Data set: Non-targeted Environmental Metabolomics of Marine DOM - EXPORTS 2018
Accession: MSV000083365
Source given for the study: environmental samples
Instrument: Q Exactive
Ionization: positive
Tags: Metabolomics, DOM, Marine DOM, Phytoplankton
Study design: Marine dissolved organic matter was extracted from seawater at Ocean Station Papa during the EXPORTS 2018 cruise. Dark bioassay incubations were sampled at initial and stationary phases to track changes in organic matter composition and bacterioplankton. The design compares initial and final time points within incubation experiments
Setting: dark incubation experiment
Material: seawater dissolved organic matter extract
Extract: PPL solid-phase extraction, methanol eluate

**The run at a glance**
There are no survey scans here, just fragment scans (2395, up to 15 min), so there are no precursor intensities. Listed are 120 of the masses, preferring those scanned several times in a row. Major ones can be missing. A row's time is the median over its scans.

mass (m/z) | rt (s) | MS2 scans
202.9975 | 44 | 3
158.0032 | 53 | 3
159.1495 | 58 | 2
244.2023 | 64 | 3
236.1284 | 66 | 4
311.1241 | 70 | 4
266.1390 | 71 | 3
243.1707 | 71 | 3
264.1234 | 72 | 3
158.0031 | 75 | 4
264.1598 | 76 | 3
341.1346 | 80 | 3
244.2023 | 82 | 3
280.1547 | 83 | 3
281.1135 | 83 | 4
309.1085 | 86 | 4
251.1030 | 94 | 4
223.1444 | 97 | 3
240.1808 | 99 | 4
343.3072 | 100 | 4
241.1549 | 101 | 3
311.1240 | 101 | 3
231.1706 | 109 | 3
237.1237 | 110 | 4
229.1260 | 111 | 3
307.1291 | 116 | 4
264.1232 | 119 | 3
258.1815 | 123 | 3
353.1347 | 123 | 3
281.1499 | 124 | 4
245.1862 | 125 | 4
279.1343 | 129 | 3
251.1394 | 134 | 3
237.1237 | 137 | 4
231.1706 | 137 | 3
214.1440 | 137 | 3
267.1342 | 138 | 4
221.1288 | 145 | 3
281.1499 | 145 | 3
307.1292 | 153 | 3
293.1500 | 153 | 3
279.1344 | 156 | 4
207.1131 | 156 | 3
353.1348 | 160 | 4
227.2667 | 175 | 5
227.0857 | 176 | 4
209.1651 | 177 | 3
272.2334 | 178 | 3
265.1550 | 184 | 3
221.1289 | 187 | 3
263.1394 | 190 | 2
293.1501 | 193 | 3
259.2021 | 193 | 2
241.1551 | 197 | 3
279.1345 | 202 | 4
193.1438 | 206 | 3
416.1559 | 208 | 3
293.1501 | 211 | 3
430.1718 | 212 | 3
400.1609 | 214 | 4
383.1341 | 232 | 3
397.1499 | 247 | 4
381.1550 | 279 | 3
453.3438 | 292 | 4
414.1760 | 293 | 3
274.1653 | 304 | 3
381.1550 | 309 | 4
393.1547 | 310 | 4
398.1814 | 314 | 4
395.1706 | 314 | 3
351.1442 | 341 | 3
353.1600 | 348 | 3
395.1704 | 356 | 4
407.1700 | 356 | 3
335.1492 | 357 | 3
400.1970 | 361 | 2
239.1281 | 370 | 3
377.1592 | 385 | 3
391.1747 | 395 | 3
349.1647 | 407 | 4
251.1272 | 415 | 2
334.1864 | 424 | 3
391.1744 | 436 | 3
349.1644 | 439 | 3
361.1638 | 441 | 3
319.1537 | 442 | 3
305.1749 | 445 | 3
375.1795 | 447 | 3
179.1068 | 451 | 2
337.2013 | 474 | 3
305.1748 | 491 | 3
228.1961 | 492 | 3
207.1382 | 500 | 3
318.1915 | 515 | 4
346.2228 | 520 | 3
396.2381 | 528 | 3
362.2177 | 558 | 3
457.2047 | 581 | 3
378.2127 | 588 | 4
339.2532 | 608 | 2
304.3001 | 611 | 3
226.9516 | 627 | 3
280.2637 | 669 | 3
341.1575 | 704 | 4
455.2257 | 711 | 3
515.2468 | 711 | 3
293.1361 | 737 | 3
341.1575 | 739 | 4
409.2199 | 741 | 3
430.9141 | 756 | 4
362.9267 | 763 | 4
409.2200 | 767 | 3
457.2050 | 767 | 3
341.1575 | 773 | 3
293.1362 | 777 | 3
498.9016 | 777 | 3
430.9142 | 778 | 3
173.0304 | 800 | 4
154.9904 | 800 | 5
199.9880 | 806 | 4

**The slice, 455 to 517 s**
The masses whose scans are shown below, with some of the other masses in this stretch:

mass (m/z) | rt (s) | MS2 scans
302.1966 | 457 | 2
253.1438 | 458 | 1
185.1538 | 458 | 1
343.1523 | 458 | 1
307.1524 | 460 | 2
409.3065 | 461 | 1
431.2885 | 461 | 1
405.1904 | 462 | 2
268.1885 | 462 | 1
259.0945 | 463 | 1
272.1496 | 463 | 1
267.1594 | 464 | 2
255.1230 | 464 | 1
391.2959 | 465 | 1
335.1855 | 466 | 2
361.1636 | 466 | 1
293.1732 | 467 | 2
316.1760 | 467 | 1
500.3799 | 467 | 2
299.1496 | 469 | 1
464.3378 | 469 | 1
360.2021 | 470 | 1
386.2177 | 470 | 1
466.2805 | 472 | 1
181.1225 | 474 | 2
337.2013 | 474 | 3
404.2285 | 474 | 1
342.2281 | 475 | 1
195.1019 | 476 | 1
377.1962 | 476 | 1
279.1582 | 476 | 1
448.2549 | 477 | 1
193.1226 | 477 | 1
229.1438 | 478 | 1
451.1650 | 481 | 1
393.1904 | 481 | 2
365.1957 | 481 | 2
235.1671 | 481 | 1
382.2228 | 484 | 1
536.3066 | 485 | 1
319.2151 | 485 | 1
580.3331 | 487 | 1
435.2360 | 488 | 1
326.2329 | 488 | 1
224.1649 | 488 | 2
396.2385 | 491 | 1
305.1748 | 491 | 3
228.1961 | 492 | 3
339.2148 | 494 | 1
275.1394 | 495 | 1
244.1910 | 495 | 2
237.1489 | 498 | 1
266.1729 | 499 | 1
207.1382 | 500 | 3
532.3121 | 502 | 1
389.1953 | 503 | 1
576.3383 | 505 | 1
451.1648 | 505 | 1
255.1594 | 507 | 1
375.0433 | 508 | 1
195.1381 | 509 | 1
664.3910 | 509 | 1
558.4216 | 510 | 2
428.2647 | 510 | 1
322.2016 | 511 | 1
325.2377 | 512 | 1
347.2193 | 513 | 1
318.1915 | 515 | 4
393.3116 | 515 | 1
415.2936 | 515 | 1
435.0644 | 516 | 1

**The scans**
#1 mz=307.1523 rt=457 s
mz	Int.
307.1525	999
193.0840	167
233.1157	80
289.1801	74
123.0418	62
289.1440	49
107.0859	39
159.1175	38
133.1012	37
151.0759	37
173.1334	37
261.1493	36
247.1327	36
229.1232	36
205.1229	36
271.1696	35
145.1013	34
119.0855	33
Tentative composition C15H24NaO5+. A better scan would help confirm this. (p = 0.76).
Annotated peaks: 107.0859 C8H11+; 119.0855 C9H11+ (C6H13NaO5 lost); 123.0418 C5H8NaO2+ (C10H16O3 lost); 133.1012 C10H13+ (C5H11NaO5 lost); 145.1013 C11H13+; 151.0759 C9H11O2+ (C6H13NaO3 lost); 159.1175 C12H15+; 173.1334 C13H17+; 193.0840 C9H14NaO3+ (C6H10O2 lost); 205.1229 C13H17O2+; 229.1232 C15H17O2+; 233.1157 C12H18NaO3+ (C3H6O2 lost); 247.1327 C15H19O3+; 307.1525 C15H24NaO5+ (precursor)

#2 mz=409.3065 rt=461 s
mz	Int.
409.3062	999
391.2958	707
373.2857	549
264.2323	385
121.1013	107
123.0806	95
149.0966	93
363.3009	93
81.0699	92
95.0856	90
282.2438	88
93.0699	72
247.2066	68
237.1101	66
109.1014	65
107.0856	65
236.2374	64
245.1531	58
Composition C23H41N2O4+; not identified further. (p = 0.99).
Annotated peaks: 81.0699 C6H9+; 93.0699 C7H9+; 95.0856 C7H11+; 107.0856 C8H11+; 109.1014 C8H13+; 121.1013 C9H13+; 149.0966 C10H13O+; 236.2374 C16H30N+ (C7H11NO4 lost); 247.2066 C17H27O+ (C6H14N2O3 lost); 264.2323 C17H30NO+ (C6H11NO3 lost); 282.2438 C17H32NO2+ (C6H9NO2 lost); 363.3009 C22H39N2O2+ (CH2O2 lost); 373.2857 C23H37N2O2+ (2 H2O lost); 391.2958 C23H39N2O3+ (H2O lost); 409.3062 C23H41N2O4+ (precursor)

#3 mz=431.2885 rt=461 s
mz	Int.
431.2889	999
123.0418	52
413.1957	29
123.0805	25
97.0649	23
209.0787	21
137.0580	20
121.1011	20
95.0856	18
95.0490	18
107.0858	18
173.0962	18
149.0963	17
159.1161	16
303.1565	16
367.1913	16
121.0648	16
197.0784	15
Composition C23H40N2NaO4+; not identified further. Another ion of the same compound would help confirm this. (p = 0.97).
Annotated peaks: 95.0490 C6H7O+; 95.0856 C7H11+; 97.0649 C6H9O+; 107.0858 C8H11+; 121.0648 C8H9O+; 121.1011 C9H13+; 123.0418 C5H8NaO2+; 137.0580 C6H10NaO2+; 149.0963 C10H13O+; 159.1161 C12H15+; 173.0962 C12H13O+; 197.0784 C8H14NaO4+; 209.0787 C9H14NaO4+; 303.1565 C16H24NaO4+ (C7H16N2 lost); 431.2889 C23H40N2NaO4+ (precursor)

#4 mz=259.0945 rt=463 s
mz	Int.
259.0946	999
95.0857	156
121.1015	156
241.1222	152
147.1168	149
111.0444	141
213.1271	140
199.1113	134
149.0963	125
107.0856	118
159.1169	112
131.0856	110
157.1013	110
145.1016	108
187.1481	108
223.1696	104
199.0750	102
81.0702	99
Composition C13H16NaO4+; not identified further. Another ion of the same compound would help confirm this. (p = 0.98).
Annotated peaks: 81.0702 C6H9+ (C7H7NaO4 lost); 95.0857 C7H11+ (C6H5NaO4 lost); 107.0856 C8H11+ (C5H5NaO4 lost); 111.0444 C6H7O2+ (C7H9NaO2 lost); 121.1015 C9H13+ (C4H3NaO4 lost); 131.0856 C10H11+ (C3H5NaO4 lost); 145.1016 C11H13+ (C2H3NaO4 lost); 147.1168 C11H15+ (C2HNaO4 lost); 149.0963 C10H13O+ (C3H3NaO3 lost); 157.1013 C12H13+ (CH3NaO4 lost); 199.0750 C13H11O2+; 259.0946 C13H16NaO4+ (precursor)

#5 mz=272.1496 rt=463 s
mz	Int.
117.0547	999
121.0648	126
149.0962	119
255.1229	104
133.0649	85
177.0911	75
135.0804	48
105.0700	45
Composition C13H22NO5+; not identified further. (p = 0.99).
Annotated peaks: 105.0700 C8H9+ (C5H13NO5 lost); 117.0547 C5H9O3+ (C8H13NO2 lost); 121.0648 C8H9O+ (C5H13NO4 lost); 133.0649 C9H9O+; 135.0804 C9H11O+ (C4H11NO4 lost); 149.0962 C10H13O+ (C3H9NO4 lost); 177.0911 C11H13O2+; 255.1229 C13H19O5+ (NH3 lost)

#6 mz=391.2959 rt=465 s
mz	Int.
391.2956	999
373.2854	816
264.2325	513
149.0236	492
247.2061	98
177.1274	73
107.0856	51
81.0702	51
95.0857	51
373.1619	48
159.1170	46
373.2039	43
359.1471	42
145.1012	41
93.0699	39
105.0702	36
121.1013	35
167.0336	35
Composition C23H39N2O3+; not identified further. (p = 0.91).
Annotated peaks: 81.0702 C6H9+; 93.0699 C7H9+; 95.0857 C7H11+; 105.0702 C8H9+; 107.0856 C8H11+; 121.1013 C9H13+; 145.1012 C11H13+; 149.0236 C8H5O3+; 159.1170 C12H15+; 177.1274 C12H17O+; 247.2061 C17H27O+ (C6H12N2O2 lost); 264.2325 C17H30NO+ (C6H9NO2 lost); 373.2854 C23H37N2O2+ (H2O lost); 391.2956 C23H39N2O3+ (precursor)

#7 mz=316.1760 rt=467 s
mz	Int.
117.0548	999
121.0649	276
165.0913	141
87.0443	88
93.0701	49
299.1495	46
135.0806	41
Composition C15H26NO6+; not identified further. (p = 1.00).
Annotated peaks: 87.0443 C4H7O2+; 93.0701 C7H9+; 117.0548 C5H9O3+ (C10H17NO3 lost); 121.0649 C8H9O+ (C7H17NO5 lost); 135.0806 C9H11O+ (C6H15NO5 lost); 165.0913 C10H13O2+ (C5H13NO4 lost); 299.1495 C15H23O6+ (NH3 lost)

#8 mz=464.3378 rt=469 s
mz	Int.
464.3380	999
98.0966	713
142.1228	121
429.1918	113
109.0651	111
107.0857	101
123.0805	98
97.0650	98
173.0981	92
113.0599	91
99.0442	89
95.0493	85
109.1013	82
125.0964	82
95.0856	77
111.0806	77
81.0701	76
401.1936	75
C27H46NO5+; most likely C27H45NO5 as [M+H]+. No structure assigned. (p = 0.85).
Annotated peaks: 81.0701 C6H9+; 95.0493 C6H7O+; 95.0856 C7H11+; 97.0650 C6H9O+; 98.0966 C6H12N+; 99.0442 C5H7O2+; 107.0857 C8H11+; 109.0651 C7H9O+; 109.1013 C8H13+; 111.0806 C7H11O+; 113.0599 C6H9O2+; 125.0964 C8H13O+; 142.1228 C8H16NO+; 464.3380 C27H46NO5+ (precursor)

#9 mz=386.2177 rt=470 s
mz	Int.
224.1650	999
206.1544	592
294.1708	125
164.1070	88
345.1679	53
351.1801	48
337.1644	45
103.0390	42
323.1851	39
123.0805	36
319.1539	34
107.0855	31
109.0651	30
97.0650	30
Composition C19H32NO7+; not identified further. (p = 1.00).
Annotated peaks: 103.0390 C4H7O3+; 164.1070 C10H14NO+; 206.1544 C13H20NO+ (C6H12O6 lost); 224.1650 C13H22NO2+ (C6H10O5 lost); 294.1708 C16H24NO4+ (C3H8O3 lost); 337.1644 C18H25O6+; 351.1801 C19H27O6+ (H2O + NH3 lost)

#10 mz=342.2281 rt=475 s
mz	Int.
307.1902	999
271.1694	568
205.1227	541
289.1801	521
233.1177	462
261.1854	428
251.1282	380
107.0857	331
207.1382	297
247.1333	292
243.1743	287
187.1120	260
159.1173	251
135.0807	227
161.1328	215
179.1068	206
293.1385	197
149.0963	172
C18H32NO5+; most likely C18H28O5 as [M+NH4]+. No structure assigned. (p = 0.99).
Annotated peaks: 107.0857 C8H11+; 135.0807 C9H11O+; 149.0963 C10H13O+ (C8H19NO4 lost); 159.1173 C12H15+; 161.1328 C12H17+ (C6H15NO5 lost); 179.1068 C11H15O2+ (C7H17NO3 lost); 187.1120 C13H15O+; 207.1382 C13H19O2+ (C5H13NO3 lost); 243.1743 C17H23O+; 247.1333 C15H19O3+; 261.1854 C17H25O2+; 271.1694 C18H23O2+; 289.1801 C18H25O3+ (2 H2O + NH3 lost); 307.1902 C18H27O4+ (H2O + NH3 lost)

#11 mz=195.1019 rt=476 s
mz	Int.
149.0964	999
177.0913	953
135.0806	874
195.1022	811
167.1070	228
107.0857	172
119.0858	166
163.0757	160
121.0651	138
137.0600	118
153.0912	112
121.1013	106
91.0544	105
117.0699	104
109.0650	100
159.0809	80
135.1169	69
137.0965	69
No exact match. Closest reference: Terrecyclic Acid, C=C1C(=O)CC2C3CCC(C(=O)O)C12CC3(C)C ([M+H]+ 249.1485), shifted by -54.0470 (-C4H6). Ion C11H15O3+, neutral C11H14O3. Treat the relationship as a lead only.
Annotated peaks: 91.0544 C7H7+ (C4H8O3 lost); 107.0857 C8H11+ (C3H4O3 lost); 109.0650 C7H9O+ (C4H6O2 lost); 117.0699 C9H9+ (C2H6O3 lost); 119.0858 C9H11+ (C2H4O3 lost); 121.0651 C8H9O+ (C3H6O2 lost); 121.1013 C9H13+ (C2H2O3 lost); 135.0806 C9H11O+ (C2H4O2 lost); 149.0964 C10H13O+ (CH2O2 lost); 153.0912 C9H13O2+ (C2H2O lost); 159.0809 C11H11O+ (2 H2O lost); 167.1070 C10H15O2+ (CO lost); 177.0913 C11H13O2+ (H2O lost); 195.1022 C11H15O3+ (precursor)

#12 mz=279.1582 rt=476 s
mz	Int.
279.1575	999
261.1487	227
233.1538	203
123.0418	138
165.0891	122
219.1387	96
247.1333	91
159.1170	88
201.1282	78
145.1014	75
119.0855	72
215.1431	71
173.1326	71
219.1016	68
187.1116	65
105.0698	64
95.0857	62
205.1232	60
Neutral losses: H2O to 261.1487, CH2O2 to 233.1538, CH2O2 + H2O to 215.1431. Fragments with one fitting formula: 173.1326 C13H17+, 159.1170 C12H15+, 145.1014 C11H13+, 119.0855 C9H11+, 105.0698 C8H9+, 95.0857 C7H11+.

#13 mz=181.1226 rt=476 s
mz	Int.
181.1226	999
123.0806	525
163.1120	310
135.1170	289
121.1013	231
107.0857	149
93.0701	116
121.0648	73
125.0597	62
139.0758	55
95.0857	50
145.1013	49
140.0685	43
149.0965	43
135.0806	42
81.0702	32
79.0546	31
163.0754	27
Composition C11H17O2+; not identified further. (p = 1.00).
Annotated peaks: 79.0546 C6H7+ (C5H10O2 lost); 81.0702 C6H9+ (C5H8O2 lost); 93.0701 C7H9+ (C4H8O2 lost); 95.0857 C7H11+ (C4H6O2 lost); 107.0857 C8H11+ (C3H6O2 lost); 121.0648 C8H9O+ (C3H8O lost); 121.1013 C9H13+ (C2H4O2 lost); 125.0597 C7H9O2+ (C4H8 lost); 135.0806 C9H11O+ (C2H6O lost); 135.1170 C10H15+ (CH2O2 lost); 139.0758 C8H11O2+ (C3H6 lost); 145.1013 C11H13+ (2 H2O lost); 149.0965 C10H13O+ (CH4O lost); 163.1120 C11H15O+ (H2O lost); 181.1226 C11H17O2+ (precursor)

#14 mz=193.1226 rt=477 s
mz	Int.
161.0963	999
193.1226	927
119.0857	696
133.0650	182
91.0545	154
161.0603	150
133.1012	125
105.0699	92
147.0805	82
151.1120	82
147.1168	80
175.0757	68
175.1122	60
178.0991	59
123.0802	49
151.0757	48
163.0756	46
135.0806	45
Composition C12H17O2+; not identified further. (p = 1.00).
Annotated peaks: 91.0545 C7H7+ (C5H10O2 lost); 105.0699 C8H9+ (C4H8O2 lost); 119.0857 C9H11+ (C3H6O2 lost); 133.0650 C9H9O+ (C3H8O lost); 133.1012 C10H13+ (C2H4O2 lost); 135.0806 C9H11O+ (C3H6O lost); 147.0805 C10H11O+ (C2H6O lost); 147.1168 C11H15+ (CH2O2 lost); 151.0757 C9H11O2+ (C3H6 lost); 151.1120 C10H15O+ (C2H2O lost); 161.0963 C11H13O+ (CH4O lost); 163.0756 C10H11O2+ (C2H6 lost); 175.1122 C12H15O+ (H2O lost); 193.1226 C12H17O2+ (precursor)

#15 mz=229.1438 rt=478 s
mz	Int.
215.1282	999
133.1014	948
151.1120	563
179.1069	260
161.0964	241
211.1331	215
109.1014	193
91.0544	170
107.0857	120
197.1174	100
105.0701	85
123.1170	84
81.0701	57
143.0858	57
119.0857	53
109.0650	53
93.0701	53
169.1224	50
C12H21O4+; most likely C12H20O4 as [M+H]+. No structure assigned. (p = 0.99).
Annotated peaks: 81.0701 C6H9+ (C6H12O4 lost); 91.0544 C7H7+; 93.0701 C7H9+ (C5H12O4 lost); 105.0701 C8H9+; 107.0857 C8H11+ (C4H10O4 lost); 109.0650 C7H9O+ (C5H12O3 lost); 109.1014 C8H13+ (C4H8O4 lost); 119.0857 C9H11+; 123.1170 C9H15+ (C3H6O4 lost); 133.1014 C10H13+; 143.0858 C11H11+; 151.1120 C10H15O+ (C2H6O3 lost); 161.0964 C11H13O+; 169.1224 C10H17O2+ (C2H4O2 lost); 179.1069 C11H15O2+; 197.1174 C11H17O3+ (CH4O lost); 211.1331 C12H19O3+ (H2O lost); 215.1282 C11H19O4+ (CH2 lost)

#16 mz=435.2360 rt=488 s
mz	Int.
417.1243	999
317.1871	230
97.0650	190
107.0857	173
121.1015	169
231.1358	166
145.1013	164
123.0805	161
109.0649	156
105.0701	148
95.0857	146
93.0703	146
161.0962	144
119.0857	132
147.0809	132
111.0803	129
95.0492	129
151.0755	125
C22H36NaO7+; most likely C22H36O7 as [M+Na]+. No structure assigned. Another ion of the same compound would help confirm this. (p = 0.75).
Annotated peaks: 93.0703 C7H9+; 95.0492 C6H7O+; 95.0857 C7H11+; 97.0650 C6H9O+; 105.0701 C8H9+; 107.0857 C8H11+; 109.0649 C7H9O+; 111.0803 C7H11O+; 119.0857 C9H11+; 121.1015 C9H13+; 145.1013 C11H13+; 147.0809 C10H11O+; 151.0755 C9H11O2+; 161.0962 C11H13O+; 231.1358 C13H20NaO2+

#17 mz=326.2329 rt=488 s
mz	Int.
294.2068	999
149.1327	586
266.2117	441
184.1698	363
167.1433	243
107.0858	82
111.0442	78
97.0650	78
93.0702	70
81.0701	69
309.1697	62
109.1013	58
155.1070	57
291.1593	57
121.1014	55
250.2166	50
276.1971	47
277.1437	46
Composition C18H32NO4+; not identified further. (p = 1.00).
Annotated peaks: 81.0701 C6H9+; 93.0702 C7H9+; 97.0650 C6H9O+; 107.0858 C8H11+; 109.1013 C8H13+; 111.0442 C6H7O2+; 121.1014 C9H13+; 149.1327 C11H17+ (C7H15NO4 lost); 155.1070 C9H15O2+ (C9H17NO2 lost); 167.1433 C11H19O+ (C7H13NO3 lost); 184.1698 C11H22NO+ (C7H10O3 lost); 250.2166 C16H28NO+ (C2H4O3 lost); 266.2117 C16H28NO2+ (C2H4O2 lost); 276.1971 C17H26NO2+; 294.2068 C17H28NO3+ (CH4O lost)

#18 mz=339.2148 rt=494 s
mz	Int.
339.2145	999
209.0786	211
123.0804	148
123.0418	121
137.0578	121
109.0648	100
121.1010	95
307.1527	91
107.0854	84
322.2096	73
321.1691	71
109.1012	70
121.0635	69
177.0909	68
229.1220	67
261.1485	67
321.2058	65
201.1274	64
Fragments with one fitting formula: 121.1010 C9H13+, 109.1012 C8H13+, 109.0648 C7H9O+, 107.0854 C8H11+. Formula candidates: C17H32NaO5+, score 0.23.

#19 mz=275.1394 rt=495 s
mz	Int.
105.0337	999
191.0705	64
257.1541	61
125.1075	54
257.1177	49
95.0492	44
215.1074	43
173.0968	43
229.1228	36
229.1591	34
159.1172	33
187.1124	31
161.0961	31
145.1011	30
C15H19N2O3+; most likely C15H18N2O3 as [M+H]+. No structure assigned. Another ion of the same compound would help confirm this. (p = 0.88).
Annotated peaks: 95.0492 C6H7O+ (C9H12N2O2 lost); 105.0337 C7H5O+ (C8H14N2O2 lost); 125.1075 C7H13N2+ (C8H6O3 lost); 173.0968 C12H13O+ (C3H6N2O2 lost); 191.0705 C11H11O3+ (C4H8N2 lost); 215.1074 C14H15O2+ (CH4N2O lost)

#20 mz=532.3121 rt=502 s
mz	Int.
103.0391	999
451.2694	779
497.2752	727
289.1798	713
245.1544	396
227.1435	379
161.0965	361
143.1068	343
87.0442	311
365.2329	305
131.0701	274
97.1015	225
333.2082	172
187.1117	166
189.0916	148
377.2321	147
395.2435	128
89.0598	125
C26H46NO10+; most likely C26H42O10 as [M+NH4]+. No structure assigned. (p = 0.94).
Annotated peaks: 87.0442 C4H7O2+; 89.0598 C4H9O2+; 97.1015 C7H13+; 103.0391 C4H7O3+; 131.0701 C6H11O3+; 143.1068 C8H15O2+; 161.0965 C11H13O+; 187.1117 C13H15O+; 189.0916 C12H13O2+; 227.1435 C16H19O+; 245.1544 C16H21O2+; 289.1798 C18H25O3+; 365.2329 C21H33O5+ (C5H13NO5 lost); 395.2435 C22H35O6+ (C4H11NO4 lost); 451.2694 C25H39O7+; 497.2752 C26H41O9+ (H2O + NH3 lost)

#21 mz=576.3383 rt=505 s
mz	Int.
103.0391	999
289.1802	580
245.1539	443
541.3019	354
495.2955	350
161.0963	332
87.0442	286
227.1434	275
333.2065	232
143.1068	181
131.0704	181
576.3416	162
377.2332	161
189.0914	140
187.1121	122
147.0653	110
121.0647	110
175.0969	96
C28H50NO11+; most likely C28H46O11 as [M+NH4]+. No structure assigned. (p = 0.98). Class: Benzene and substituted derivatives.
Annotated peaks: 87.0442 C4H7O2+; 103.0391 C4H7O3+; 121.0647 C8H9O+; 131.0704 C6H11O3+; 143.1068 C8H15O2+; 147.0653 C6H11O4+; 161.0963 C11H13O+; 175.0969 C8H15O4+; 187.1121 C13H15O+; 189.0914 C12H13O2+; 227.1434 C16H19O+; 245.1539 C16H21O2+; 289.1802 C18H25O3+; 495.2955 C27H43O8+; 541.3019 C28H45O10+ (H2O + NH3 lost); 576.3416 C28H50NO11+ (precursor)

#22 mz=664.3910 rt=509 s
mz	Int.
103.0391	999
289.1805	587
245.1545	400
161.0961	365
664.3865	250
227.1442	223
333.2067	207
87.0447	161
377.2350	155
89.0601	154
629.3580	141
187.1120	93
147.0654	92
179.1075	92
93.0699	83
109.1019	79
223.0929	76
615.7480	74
C32H58NO13+; most likely C32H54O13 as [M+NH4]+. No structure assigned. (p = 0.92).
Annotated peaks: 87.0447 C4H7O2+; 89.0601 C4H9O2+; 93.0699 C7H9+; 103.0391 C4H7O3+; 109.1019 C8H13+; 147.0654 C6H11O4+; 161.0961 C11H13O+; 179.1075 C11H15O2+; 187.1120 C13H15O+; 227.1442 C16H19O+; 245.1545 C16H21O2+; 289.1805 C18H25O3+; 333.2067 C20H29O4+; 664.3865 C32H58NO13+ (precursor)

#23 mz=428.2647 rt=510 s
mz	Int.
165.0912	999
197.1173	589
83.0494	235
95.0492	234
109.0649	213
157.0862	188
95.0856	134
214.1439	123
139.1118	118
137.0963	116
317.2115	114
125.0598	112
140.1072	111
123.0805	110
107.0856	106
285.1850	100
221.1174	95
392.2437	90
Composition C22H38NO7+; not identified further. (p = 1.00).
Annotated peaks: 83.0494 C5H7O+; 95.0492 C6H7O+; 95.0856 C7H11+; 107.0856 C8H11+; 109.0649 C7H9O+; 125.0598 C7H9O2+; 137.0963 C9H13O+; 139.1118 C9H15O+; 140.1072 C8H14NO+; 157.0862 C8H13O3+; 165.0912 C10H13O2+; 197.1173 C11H17O3+; 214.1439 C11H20NO3+; 221.1174 C13H17O3+; 285.1850 C19H25O2+; 317.2115 C20H29O3+; 392.2437 C22H34NO5+ (2 H2O lost)

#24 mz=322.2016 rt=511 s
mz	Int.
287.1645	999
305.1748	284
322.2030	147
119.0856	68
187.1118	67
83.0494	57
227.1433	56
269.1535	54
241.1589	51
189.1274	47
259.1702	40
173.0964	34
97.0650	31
C18H28NO4+; most likely C18H24O4 as [M+NH4]+. No structure assigned. (p = 0.99).
Annotated peaks: 83.0494 C5H7O+; 119.0856 C9H11+; 187.1118 C13H15O+ (C5H13NO3 lost); 189.1274 C13H17O+ (C5H11NO3 lost); 227.1433 C16H19O+; 241.1589 C17H21O+; 259.1702 C17H23O2+ (CH5NO2 lost); 269.1535 C18H21O2+ (2 H2O + NH3 lost); 287.1645 C18H23O3+ (H2O + NH3 lost); 305.1748 C18H25O4+ (NH3 lost); 322.2030 C18H28NO4+ (precursor)
Chance of each structure for C18H24O4 [M+NH4]+: CC1=CC(=O)C(C)(CCC(=O)O)C2C3CC4CC12CC4(C)O3 (14%); CC(C=CC1(O)C(C)=C(C2CC2)C(=O)CC1(C)C)=CC(=O)O (13%); C=CCC1=C(C)C(O)(C=CC(C)=CC(=O)O)C(C)(C)CC1=O (6%); CC12CCC34CC3(CC(=O)O)C(=O)CCC4C1(C)CCC2=O (6%); other (61%)

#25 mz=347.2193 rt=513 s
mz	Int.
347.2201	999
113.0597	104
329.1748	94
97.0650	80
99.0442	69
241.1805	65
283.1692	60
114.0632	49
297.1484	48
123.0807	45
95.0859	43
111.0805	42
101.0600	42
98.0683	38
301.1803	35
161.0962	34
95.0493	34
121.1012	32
Composition C19H32NaO4+; not identified further. Another ion of the same compound would help confirm this. (p = 0.97).
Annotated peaks: 95.0493 C6H7O+; 95.0859 C7H11+; 97.0650 C6H9O+; 99.0442 C5H7O2+; 101.0600 C5H9O2+; 111.0805 C7H11O+; 113.0597 C6H9O2+; 121.1012 C9H13+; 161.0962 C11H13O+; 241.1805 C14H25O3+ (C5H7NaO lost); 347.2201 C19H32NaO4+ (precursor)

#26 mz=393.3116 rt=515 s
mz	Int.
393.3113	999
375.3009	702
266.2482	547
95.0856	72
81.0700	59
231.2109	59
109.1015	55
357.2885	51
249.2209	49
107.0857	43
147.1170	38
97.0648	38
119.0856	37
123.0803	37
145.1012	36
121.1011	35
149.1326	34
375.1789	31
Composition C23H41N2O3+; not identified further. (p = 0.97).
Annotated peaks: 81.0700 C6H9+; 95.0856 C7H11+; 97.0648 C6H9O+; 107.0857 C8H11+; 109.1015 C8H13+; 119.0856 C9H11+; 121.1011 C9H13+; 145.1012 C11H13+; 147.1170 C11H15+; 149.1326 C11H17+; 231.2109 C17H27+ (C6H14N2O3 lost); 249.2209 C17H29O+ (C6H12N2O2 lost); 266.2482 C17H32NO+ (C6H9NO2 lost); 375.3009 C23H39N2O2+ (H2O lost); 393.3113 C23H41N2O3+ (precursor)

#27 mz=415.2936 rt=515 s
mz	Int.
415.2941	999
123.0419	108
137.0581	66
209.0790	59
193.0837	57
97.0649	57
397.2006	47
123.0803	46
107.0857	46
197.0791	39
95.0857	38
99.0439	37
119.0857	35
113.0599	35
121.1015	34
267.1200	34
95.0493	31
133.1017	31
Tentative composition C23H40N2NaO3+. (p = 0.56).
Annotated peaks: 95.0493 C6H7O+; 95.0857 C7H11+; 97.0649 C6H9O+; 99.0439 C5H7O2+; 107.0857 C8H11+; 113.0599 C6H9O2+; 119.0857 C9H11+; 121.1015 C9H13+; 123.0419 C5H8NaO2+; 133.1017 C10H13+; 137.0581 C6H10NaO2+; 193.0837 C9H14NaO3+; 415.2941 C23H40N2NaO3+ (precursor)

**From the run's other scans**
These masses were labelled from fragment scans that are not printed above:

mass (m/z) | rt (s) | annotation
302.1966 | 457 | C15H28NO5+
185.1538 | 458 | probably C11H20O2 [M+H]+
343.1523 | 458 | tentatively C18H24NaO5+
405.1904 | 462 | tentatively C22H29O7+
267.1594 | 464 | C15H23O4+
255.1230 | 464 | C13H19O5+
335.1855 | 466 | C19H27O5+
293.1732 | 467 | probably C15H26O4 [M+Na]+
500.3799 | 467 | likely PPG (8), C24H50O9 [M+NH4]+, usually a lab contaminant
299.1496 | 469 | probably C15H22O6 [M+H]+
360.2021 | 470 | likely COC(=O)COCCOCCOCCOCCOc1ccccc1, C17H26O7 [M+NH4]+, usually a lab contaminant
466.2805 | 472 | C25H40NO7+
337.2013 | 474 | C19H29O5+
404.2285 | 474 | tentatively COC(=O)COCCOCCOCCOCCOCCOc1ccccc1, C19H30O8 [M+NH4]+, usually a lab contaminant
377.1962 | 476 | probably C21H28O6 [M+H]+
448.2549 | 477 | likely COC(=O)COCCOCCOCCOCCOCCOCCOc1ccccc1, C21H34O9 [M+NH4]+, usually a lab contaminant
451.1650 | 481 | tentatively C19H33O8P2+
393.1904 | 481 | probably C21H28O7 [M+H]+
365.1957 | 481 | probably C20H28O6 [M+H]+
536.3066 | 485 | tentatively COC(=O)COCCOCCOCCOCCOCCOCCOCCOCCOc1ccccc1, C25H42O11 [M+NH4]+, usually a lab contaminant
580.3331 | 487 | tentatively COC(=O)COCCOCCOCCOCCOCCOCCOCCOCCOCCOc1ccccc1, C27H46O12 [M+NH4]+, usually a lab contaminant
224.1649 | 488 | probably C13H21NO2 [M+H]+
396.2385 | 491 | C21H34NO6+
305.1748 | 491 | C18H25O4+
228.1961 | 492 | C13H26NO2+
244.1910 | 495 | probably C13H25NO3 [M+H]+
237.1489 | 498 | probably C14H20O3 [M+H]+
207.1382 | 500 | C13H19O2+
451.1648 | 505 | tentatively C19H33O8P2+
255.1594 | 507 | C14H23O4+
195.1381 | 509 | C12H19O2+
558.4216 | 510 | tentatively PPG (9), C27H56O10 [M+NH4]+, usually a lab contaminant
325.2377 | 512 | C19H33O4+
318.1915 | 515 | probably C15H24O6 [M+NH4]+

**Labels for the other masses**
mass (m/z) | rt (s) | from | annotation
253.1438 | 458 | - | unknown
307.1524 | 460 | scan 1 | tentatively C15H24NaO5+
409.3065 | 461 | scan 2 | C23H41N2O4+
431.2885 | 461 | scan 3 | probably C23H40N2NaO4+
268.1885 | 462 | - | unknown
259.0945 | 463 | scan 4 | probably C13H16NaO4+
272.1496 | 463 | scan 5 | C13H22NO5+, in a PEG-type series, so probably a contaminant
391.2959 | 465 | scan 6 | C23H39N2O3+
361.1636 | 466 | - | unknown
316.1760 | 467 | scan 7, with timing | probably [M+NH4]+ of the molecule that gives 299.1496 (C15H22O6)
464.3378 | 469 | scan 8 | probably C27H45NO5 [M+H]+
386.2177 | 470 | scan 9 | C19H32NO7+
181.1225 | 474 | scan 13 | C11H17O2+
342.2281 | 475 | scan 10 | probably C18H28O5 [M+NH4]+
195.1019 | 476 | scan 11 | probably C11H14O3 [M+H]+
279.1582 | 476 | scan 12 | unknown
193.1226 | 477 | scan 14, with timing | probably [M+H-2H2O]+ of the molecule that gives 229.1438 (C12H20O4)
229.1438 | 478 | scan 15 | probably C12H20O4 [M+H]+
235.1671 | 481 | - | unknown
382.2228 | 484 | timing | probably [M+NH4]+ of the molecule that gives 365.1957 (C20H28O6)
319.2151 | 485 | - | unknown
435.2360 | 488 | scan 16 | probably C22H36O7 [M+Na]+
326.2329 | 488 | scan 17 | C18H32NO4+
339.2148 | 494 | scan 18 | unknown
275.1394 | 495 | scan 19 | probably C15H18N2O3 [M+H]+
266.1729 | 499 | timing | probably [M+Na]+ of the molecule that gives 244.1910 (C13H25NO3)
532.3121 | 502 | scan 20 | probably C26H42O10 [M+NH4]+
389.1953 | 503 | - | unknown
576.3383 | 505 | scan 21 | probably C28H46O11 [M+NH4]+
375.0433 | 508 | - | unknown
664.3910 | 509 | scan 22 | probably C32H54O13 [M+NH4]+
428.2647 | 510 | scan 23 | C22H38NO7+
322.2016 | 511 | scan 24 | probably C18H24O4 [M+NH4]+
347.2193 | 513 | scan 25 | probably C19H32NaO4+
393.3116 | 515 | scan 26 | C23H41N2O3+
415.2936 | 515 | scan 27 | tentatively C23H40N2NaO3+
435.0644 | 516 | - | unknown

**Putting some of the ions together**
- At 469 s, 2 masses probably come from one molecule, C15H22O6: 299.1496 [M+H]+ and 316.1760 [M+NH4]+.
- At 478 s, 2 masses probably come from one molecule, C12H20O4: 229.1438 [M+H]+ and 193.1226 [M+H-2H2O]+.
- At 481 s, 2 masses probably come from one molecule, C20H28O6: 365.1957 [M+H]+ and 382.2228 [M+NH4]+.
- At 495 s, 2 masses probably come from one molecule, C13H25NO3: 244.1910 [M+H]+ and 266.1729 [M+Na]+.